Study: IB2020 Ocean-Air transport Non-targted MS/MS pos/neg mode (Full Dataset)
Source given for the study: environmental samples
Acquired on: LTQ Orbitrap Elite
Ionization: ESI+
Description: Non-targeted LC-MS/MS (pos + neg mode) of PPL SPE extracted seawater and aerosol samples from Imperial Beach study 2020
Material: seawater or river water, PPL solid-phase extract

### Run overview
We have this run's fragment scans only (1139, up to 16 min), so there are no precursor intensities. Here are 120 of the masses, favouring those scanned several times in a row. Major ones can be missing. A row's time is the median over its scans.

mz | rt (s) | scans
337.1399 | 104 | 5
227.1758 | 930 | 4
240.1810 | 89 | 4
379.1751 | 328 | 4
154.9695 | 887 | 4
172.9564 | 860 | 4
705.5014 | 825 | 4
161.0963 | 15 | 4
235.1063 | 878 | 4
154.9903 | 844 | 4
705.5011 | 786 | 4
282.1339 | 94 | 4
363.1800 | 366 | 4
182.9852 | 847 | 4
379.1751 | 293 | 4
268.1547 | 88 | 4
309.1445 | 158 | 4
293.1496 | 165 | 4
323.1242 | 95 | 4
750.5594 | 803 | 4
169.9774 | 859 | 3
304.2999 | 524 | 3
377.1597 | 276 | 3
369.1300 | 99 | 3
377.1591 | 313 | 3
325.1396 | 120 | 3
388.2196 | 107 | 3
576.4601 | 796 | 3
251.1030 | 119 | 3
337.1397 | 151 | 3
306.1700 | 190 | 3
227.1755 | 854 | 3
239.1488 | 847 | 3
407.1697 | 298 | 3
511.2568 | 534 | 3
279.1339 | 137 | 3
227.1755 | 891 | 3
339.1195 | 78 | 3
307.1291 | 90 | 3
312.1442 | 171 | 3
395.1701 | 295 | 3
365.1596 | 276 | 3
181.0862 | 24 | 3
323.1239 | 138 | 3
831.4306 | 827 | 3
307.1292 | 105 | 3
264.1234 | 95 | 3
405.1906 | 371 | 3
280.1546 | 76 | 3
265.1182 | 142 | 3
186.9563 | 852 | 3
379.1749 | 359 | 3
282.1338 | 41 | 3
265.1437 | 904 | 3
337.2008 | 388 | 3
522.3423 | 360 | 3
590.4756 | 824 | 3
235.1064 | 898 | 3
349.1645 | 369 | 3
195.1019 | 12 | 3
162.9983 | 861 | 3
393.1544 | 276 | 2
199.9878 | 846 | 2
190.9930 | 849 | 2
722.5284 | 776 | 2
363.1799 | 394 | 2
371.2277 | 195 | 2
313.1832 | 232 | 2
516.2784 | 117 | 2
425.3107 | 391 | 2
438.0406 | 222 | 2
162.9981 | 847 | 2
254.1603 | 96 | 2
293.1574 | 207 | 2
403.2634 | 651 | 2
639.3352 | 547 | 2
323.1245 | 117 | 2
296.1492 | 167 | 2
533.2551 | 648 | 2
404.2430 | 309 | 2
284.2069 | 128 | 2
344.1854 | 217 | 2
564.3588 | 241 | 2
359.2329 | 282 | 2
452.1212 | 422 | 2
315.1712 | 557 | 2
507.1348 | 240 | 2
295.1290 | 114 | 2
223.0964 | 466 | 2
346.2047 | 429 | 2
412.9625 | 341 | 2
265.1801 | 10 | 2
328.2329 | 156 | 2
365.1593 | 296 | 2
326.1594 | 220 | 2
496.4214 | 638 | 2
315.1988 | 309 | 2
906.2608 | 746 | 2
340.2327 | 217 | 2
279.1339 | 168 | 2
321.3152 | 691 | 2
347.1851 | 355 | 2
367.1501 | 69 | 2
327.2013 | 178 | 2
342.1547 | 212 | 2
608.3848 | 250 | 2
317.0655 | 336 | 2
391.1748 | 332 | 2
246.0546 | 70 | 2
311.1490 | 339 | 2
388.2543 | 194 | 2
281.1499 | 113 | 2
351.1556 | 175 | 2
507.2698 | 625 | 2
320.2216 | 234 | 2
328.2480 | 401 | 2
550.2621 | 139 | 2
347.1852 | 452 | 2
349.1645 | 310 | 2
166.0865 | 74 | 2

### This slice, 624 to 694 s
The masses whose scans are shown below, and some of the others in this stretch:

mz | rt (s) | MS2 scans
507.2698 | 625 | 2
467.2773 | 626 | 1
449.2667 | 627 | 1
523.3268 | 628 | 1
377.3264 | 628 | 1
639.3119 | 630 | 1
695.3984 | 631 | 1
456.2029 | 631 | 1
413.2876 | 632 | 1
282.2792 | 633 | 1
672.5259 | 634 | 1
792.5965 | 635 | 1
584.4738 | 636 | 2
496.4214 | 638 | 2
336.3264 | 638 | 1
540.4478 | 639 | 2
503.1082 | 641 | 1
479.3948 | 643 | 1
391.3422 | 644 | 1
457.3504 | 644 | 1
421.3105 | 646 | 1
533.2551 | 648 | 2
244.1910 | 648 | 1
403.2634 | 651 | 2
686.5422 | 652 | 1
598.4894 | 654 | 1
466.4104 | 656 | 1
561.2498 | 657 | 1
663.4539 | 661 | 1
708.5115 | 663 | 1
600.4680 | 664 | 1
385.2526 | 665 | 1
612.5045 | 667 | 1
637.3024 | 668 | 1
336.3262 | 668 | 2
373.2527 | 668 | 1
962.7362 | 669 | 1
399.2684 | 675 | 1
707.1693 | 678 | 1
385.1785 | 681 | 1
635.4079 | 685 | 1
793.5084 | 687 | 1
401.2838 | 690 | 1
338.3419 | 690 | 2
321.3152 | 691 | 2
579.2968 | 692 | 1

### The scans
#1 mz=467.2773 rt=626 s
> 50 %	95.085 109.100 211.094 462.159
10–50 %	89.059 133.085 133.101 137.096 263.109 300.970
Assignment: Small ions: 137.096 C9H13O+, 133.101 C10H13+, 109.100 C8H13+, 95.085 C7H11+, 89.059 C4H9O2+. Possible markers: 89.059 (polyethylene glycol unit).

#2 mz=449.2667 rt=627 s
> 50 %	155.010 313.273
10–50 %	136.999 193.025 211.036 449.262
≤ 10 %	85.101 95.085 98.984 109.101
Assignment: Tentative formulas, best first: C22H42O7P+, score 0.44. Small ions: 109.101 C8H13+, 95.085 C7H11+, 85.101 C6H13+.

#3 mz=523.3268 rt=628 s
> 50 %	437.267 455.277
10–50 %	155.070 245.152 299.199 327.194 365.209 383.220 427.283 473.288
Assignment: Likely formula C29H46O8 ([M+H]+, ion C29H47O8+). Estimated probability 0.87.
Peak formulas, by exact mass: 155.070: C8H11O3+; 245.152: C16H21O2+; 299.199: C20H27O2+; 427.283: C27H39O4+; 437.267: C28H37O4+; 455.277: C28H39O5+; 473.288: C28H41O6+

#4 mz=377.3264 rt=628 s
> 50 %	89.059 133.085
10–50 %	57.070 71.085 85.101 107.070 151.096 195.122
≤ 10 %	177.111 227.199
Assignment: Tentatively 2-[2-[2-(2-tridecoxyethoxy)ethoxy]ethoxy]ethanol, CCCCCCCCCCCCCOCCOCCOCCOCCO or a related isomer (C21H44O5, [M+H]+). Estimated probability 0.55. Class: Organooxygen compounds.
Peak formulas, by exact mass: 57.070: C4H9+; 71.085: C5H11+; 85.101: C6H13+; 107.070: C4H11O3+; 151.096: C6H15O4+; 195.122: C8H19O5+

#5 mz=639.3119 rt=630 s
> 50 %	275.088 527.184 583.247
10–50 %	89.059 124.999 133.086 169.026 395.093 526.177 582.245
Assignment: Tentative composition C33H51O8P2+. What was isolated is the M+2 isotope of that ion.

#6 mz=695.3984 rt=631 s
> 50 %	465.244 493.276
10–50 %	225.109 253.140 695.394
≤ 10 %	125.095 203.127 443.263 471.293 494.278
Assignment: Tentative composition C35H60NaO12+. Another ion of the same compound would help confirm this. Estimated probability 0.73.
Peak formulas, by exact mass: 125.095: C8H13O+; 203.127: C10H19O4+; 225.109: C10H18NaO4+; 253.140: C12H22NaO4+; 443.263: C23H39O8+; 465.244: C23H38NaO8+; 471.293: C25H43O8+; 493.276: C25H42NaO8+; 695.394: C35H60NaO12+ (precursor)

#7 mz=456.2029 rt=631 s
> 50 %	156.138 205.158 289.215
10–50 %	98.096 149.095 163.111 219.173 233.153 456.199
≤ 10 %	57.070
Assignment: Tentative composition C26H34NO2S2+. A better scan would help confirm this. Estimated probability 0.73.
Peak formulas, by exact mass: 57.070: C4H9+; 98.096: C6H12N+; 149.095: C10H13O+; 156.138: C9H18NO+; 163.111: C11H15O+; 205.158: C14H21O+; 219.173: C15H23O+; 233.153: C15H21O2+; 289.215: C19H29O2+; 456.199: C26H34NO2S2+ (precursor)

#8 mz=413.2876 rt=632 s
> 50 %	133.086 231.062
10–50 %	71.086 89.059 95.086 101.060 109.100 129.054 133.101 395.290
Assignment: Small ions: 133.086 C6H13O3+, 129.054 C6H9O3+, 109.100 C8H13+, 101.060 C5H9O2+, 95.086 C7H11+, 89.059 C4H9O2+, 71.086 C5H11+. Possible markers: 133.086 (polyethylene glycol unit), 89.059 (polyethylene glycol unit).

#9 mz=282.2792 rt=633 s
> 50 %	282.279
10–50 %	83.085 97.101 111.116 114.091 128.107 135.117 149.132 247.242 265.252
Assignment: Tentatively the lipid FA 18:1 amide (C18H35NO, [M+H]+). Estimated probability 0.51.
Peak formulas, by exact mass: 83.085: C6H11+; 97.101: C7H13+; 111.116: C8H15+; 114.091: C6H12NO+; 128.107: C7H14NO+; 135.117: C10H15+; 149.132: C11H17+; 247.242: C18H31+ (loss of H2O + NH3); 265.252: C18H33O+ (loss of NH3); 282.279: C18H36NO+ (precursor)

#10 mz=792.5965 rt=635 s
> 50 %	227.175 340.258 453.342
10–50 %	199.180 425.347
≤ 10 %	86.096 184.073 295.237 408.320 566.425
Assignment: Tentative composition C42H78N7O7+. Estimated probability 0.61.
Peak formulas, by exact mass: 86.096: C5H12N+; 199.180: C11H23N2O+; 227.175: C12H23N2O2+; 295.237: C17H31N2O2+; 340.258: C18H34N3O3+; 408.320: C23H42N3O3+; 425.347: C23H45N4O3+; 453.342: C24H45N4O4+; 566.425: C30H56N5O5+
Candidates for C42H77N7O7 [M+H]+, with the chance of each: CC(C)CC1NC(=O)C(CC(C)C)NC(=O)C(CC(C)C)NC(=O)C(CC(C)C)NC(=O)C(CC(C)C)NC(=O)C(CC(C)C)NC(=O)C(CC(C)C)NC1=O (in silico) 14%; something else 86%

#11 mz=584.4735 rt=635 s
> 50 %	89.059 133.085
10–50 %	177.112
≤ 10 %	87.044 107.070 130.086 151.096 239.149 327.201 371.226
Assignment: Tentatively CCCCCCCCCCCCCCOCCOCCOCCOCCOCCOCCOCCOCCO or a related isomer (C30H62O9, [M+NH4]+). Estimated probability 0.60. Class: Organooxygen compounds.
Peak formulas, by exact mass: 87.044: C4H7O2+; 89.059: C4H9O2+; 107.070: C4H11O3+; 133.085: C6H13O3+; 177.112: C8H17O4+; 371.226: C16H35O9+

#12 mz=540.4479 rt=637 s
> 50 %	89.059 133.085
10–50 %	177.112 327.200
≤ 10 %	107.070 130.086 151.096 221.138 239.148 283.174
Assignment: Tentatively CCCCCCCCCCCCCCOCCOCCOCCOCCOCCOCCOCCO or a related isomer (C28H58O8, [M+NH4]+). Estimated probability 0.59. Class: Organooxygen compounds.
Peak formulas, by exact mass: 107.070: C4H11O3+; 239.148: C10H23O6+; 283.174: C12H27O7+; 327.200: C14H31O8+

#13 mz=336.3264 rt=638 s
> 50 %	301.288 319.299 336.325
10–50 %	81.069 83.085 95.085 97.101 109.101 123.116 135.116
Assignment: Tentatively the lipid FA 22:2 amide (C22H41NO, [M+H]+). Estimated probability 0.63.
Peak formulas, by exact mass: 81.069: C6H9+; 83.085: C6H11+; 95.085: C7H11+; 97.101: C7H13+; 109.101: C8H13+; 123.116: C9H15+; 135.116: C10H15+; 301.288: C22H37+ (loss of H2O + NH3); 319.299: C22H39O+ (loss of NH3); 336.325: C22H42NO+ (precursor)

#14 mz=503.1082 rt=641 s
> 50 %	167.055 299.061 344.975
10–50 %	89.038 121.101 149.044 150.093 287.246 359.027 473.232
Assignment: Reads as siloxane background ion. A better scan would help confirm this. Estimated probability 0.93.

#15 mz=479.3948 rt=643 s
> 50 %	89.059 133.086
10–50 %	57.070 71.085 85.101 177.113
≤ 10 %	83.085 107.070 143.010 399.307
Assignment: Tentatively 3,6,9,12,15,18-Hexaoxadotriacontan-1-ol, CCCCCCCCCCCCCCOCCOCCOCCOCCOCCOCCO or a related isomer (C26H54O7, [M+H]+). Estimated probability 0.64. Class: Organooxygen compounds.
Peak formulas, by exact mass: 57.070: C4H9+; 71.085: C5H11+; 83.085: C6H11+; 85.101: C6H13+; 107.070: C4H11O3+

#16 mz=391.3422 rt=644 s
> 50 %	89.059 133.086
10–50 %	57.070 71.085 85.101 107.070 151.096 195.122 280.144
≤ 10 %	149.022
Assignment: Tentatively 2-[2-[2-(2-tetradecoxyethoxy)ethoxy]ethoxy]ethanol, CCCCCCCCCCCCCCOCCOCCOCCOCCO or a related isomer (C22H46O5, [M+H]+). Estimated probability 0.61. Class: Organooxygen compounds.
Peak formulas, by exact mass: 57.070: C4H9+; 71.085: C5H11+; 85.101: C6H13+; 107.070: C4H11O3+; 151.096: C6H15O4+; 195.122: C8H19O5+

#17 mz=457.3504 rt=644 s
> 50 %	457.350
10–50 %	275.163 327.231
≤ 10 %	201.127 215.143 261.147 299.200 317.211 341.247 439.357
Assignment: The ion is C24H50NaO6+. Another ion of the same compound would help confirm this.

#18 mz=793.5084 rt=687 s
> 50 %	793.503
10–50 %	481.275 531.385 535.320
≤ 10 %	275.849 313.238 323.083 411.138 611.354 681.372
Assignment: Likely formula C42H74O12 ([M+Na]+, ion C42H74NaO12+). A better scan would help confirm this. Estimated probability 0.73.
Peak formulas, by exact mass: 481.275: C24H42NaO8+; 535.320: C28H48NaO8+; 793.503: C42H74NaO12+ (precursor)

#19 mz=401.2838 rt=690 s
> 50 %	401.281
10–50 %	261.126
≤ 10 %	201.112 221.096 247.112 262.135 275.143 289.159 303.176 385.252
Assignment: Tentative composition C29H37O+. Estimated probability 0.51.
Peak formulas, by exact mass: 261.126: C19H17O+; 262.135: C19H18O+•; 289.159: C21H21O+; 385.252: C28H33O+ (loss of CH4); 401.281: C29H37O+ (precursor)

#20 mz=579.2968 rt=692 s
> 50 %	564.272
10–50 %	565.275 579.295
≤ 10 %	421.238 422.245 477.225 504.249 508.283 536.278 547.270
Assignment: Likely formula C35H38N4O4 ([M+H]+, ion C35H39N4O4+). Estimated probability 0.73.
Peak formulas, by exact mass: 421.238: C28H29N4+; 508.283: C34H38NO3+ (loss of CHN3O); 547.270: C34H35N4O3+ (loss of CH4O); 564.272: C34H36N4O4+•; 579.295: C35H39N4O4+ (precursor)
Candidates for C35H38N4O4 [M+H]+, with the chance of each: CCC1=C(C)C2=NC1=CC1=C(C)C3=C(O)CC(=C4NC(=C(C)C5=NC(=C2)C(C(C)=O)=C5C)C(C)C4CCC(=O)OC)C3=N1 14%; CCC(O)=C1C2=NC(=C1C)C=C1NC(=C3CC(=O)C4=C(C)C(=CC5=NC(=C2)C(C)=C5CC)N=C34)C(CCC(=O)OC)C1C 9%; something else 77%

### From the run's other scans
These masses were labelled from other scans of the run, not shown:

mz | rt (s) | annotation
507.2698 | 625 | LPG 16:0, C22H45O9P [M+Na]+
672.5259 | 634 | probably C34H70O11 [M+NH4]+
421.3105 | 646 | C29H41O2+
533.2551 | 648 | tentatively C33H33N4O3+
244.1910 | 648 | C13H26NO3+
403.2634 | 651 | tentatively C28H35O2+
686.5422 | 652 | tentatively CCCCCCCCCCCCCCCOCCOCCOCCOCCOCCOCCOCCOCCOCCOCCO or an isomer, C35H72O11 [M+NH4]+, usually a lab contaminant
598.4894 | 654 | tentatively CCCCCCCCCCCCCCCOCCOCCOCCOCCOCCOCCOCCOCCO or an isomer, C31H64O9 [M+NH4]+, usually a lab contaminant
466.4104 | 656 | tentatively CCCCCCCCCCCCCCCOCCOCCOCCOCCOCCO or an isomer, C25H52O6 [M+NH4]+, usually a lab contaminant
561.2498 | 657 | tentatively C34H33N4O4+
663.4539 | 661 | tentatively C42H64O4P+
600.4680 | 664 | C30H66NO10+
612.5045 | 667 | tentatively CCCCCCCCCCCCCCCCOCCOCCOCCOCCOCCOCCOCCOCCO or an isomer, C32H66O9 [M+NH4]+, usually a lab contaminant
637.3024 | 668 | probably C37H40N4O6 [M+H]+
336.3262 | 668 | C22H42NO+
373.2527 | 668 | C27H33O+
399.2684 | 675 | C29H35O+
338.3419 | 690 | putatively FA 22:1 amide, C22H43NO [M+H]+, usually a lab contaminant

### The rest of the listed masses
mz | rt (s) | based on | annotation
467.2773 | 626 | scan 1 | unassigned
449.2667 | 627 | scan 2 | unassigned
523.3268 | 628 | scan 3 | probably C29H46O8 [M+H]+
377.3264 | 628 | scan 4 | tentatively 2-[2-[2-(2-tridecoxyethoxy)ethoxy]ethoxy]ethanol or an isomer, C21H44O5 [M+H]+, usually a lab contaminant
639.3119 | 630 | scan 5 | perhaps an isotope peak of C33H51O8P2+
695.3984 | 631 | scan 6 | tentatively C35H60NaO12+
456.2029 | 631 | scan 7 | tentatively C26H34NO2S2+
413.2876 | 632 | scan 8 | unassigned
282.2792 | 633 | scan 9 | tentatively FA 18:1 amide, C18H35NO [M+H]+, usually a lab contaminant
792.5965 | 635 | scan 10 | tentatively C42H78N7O7+
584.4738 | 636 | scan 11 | tentatively CCCCCCCCCCCCCCOCCOCCOCCOCCOCCOCCOCCOCCO or an isomer, C30H62O9 [M+NH4]+, usually a lab contaminant
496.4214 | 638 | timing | probably [M+NH4]+ of the molecule that gives 479.3948 (tentatively 3,6,9,12,15,18-Hexaoxadotriacontan-1-ol or an isomer), usually a lab contaminant
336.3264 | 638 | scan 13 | tentatively FA 22:2 amide, C22H41NO [M+H]+, usually a lab contaminant
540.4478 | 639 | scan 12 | tentatively CCCCCCCCCCCCCCOCCOCCOCCOCCOCCOCCOCCO or an isomer, C28H58O8 [M+NH4]+, usually a lab contaminant
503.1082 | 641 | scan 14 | probably a siloxane background ion
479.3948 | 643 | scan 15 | tentatively 3,6,9,12,15,18-Hexaoxadotriacontan-1-ol or an isomer, C26H54O7 [M+H]+, usually a lab contaminant
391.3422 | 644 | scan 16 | tentatively 2-[2-[2-(2-tetradecoxyethoxy)ethoxy]ethoxy]ethanol or an isomer, C22H46O5 [M+H]+, usually a lab contaminant
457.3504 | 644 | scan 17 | probably C24H50NaO6+
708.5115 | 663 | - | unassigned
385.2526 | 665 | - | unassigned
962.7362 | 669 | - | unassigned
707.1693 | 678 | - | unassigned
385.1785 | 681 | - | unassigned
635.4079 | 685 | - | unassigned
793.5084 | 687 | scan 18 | probably C42H74O12 [M+Na]+
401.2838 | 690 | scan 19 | tentatively C29H37O+
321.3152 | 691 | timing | probably [M+H-NH3]+ of the molecule that gives 338.3419 (putatively FA 22:1 amide), usually a lab contaminant
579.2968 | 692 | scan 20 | probably C35H38N4O4 [M+H]+

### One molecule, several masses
- At 643 s, 2 masses probably come from one molecule, tentatively 3,6,9,12,15,18-Hexaoxadotriacontan-1-ol or an isomer (C26H54O7), usually a lab contaminant: 479.3948 [M+H]+ and 496.4214 [M+NH4]+.
- At 690 s, 2 masses probably come from one molecule, putatively FA 22:1 amide (C22H43NO), usually a lab contaminant: 338.3419 [M+H]+ and 321.3152 [M+H-NH3]+.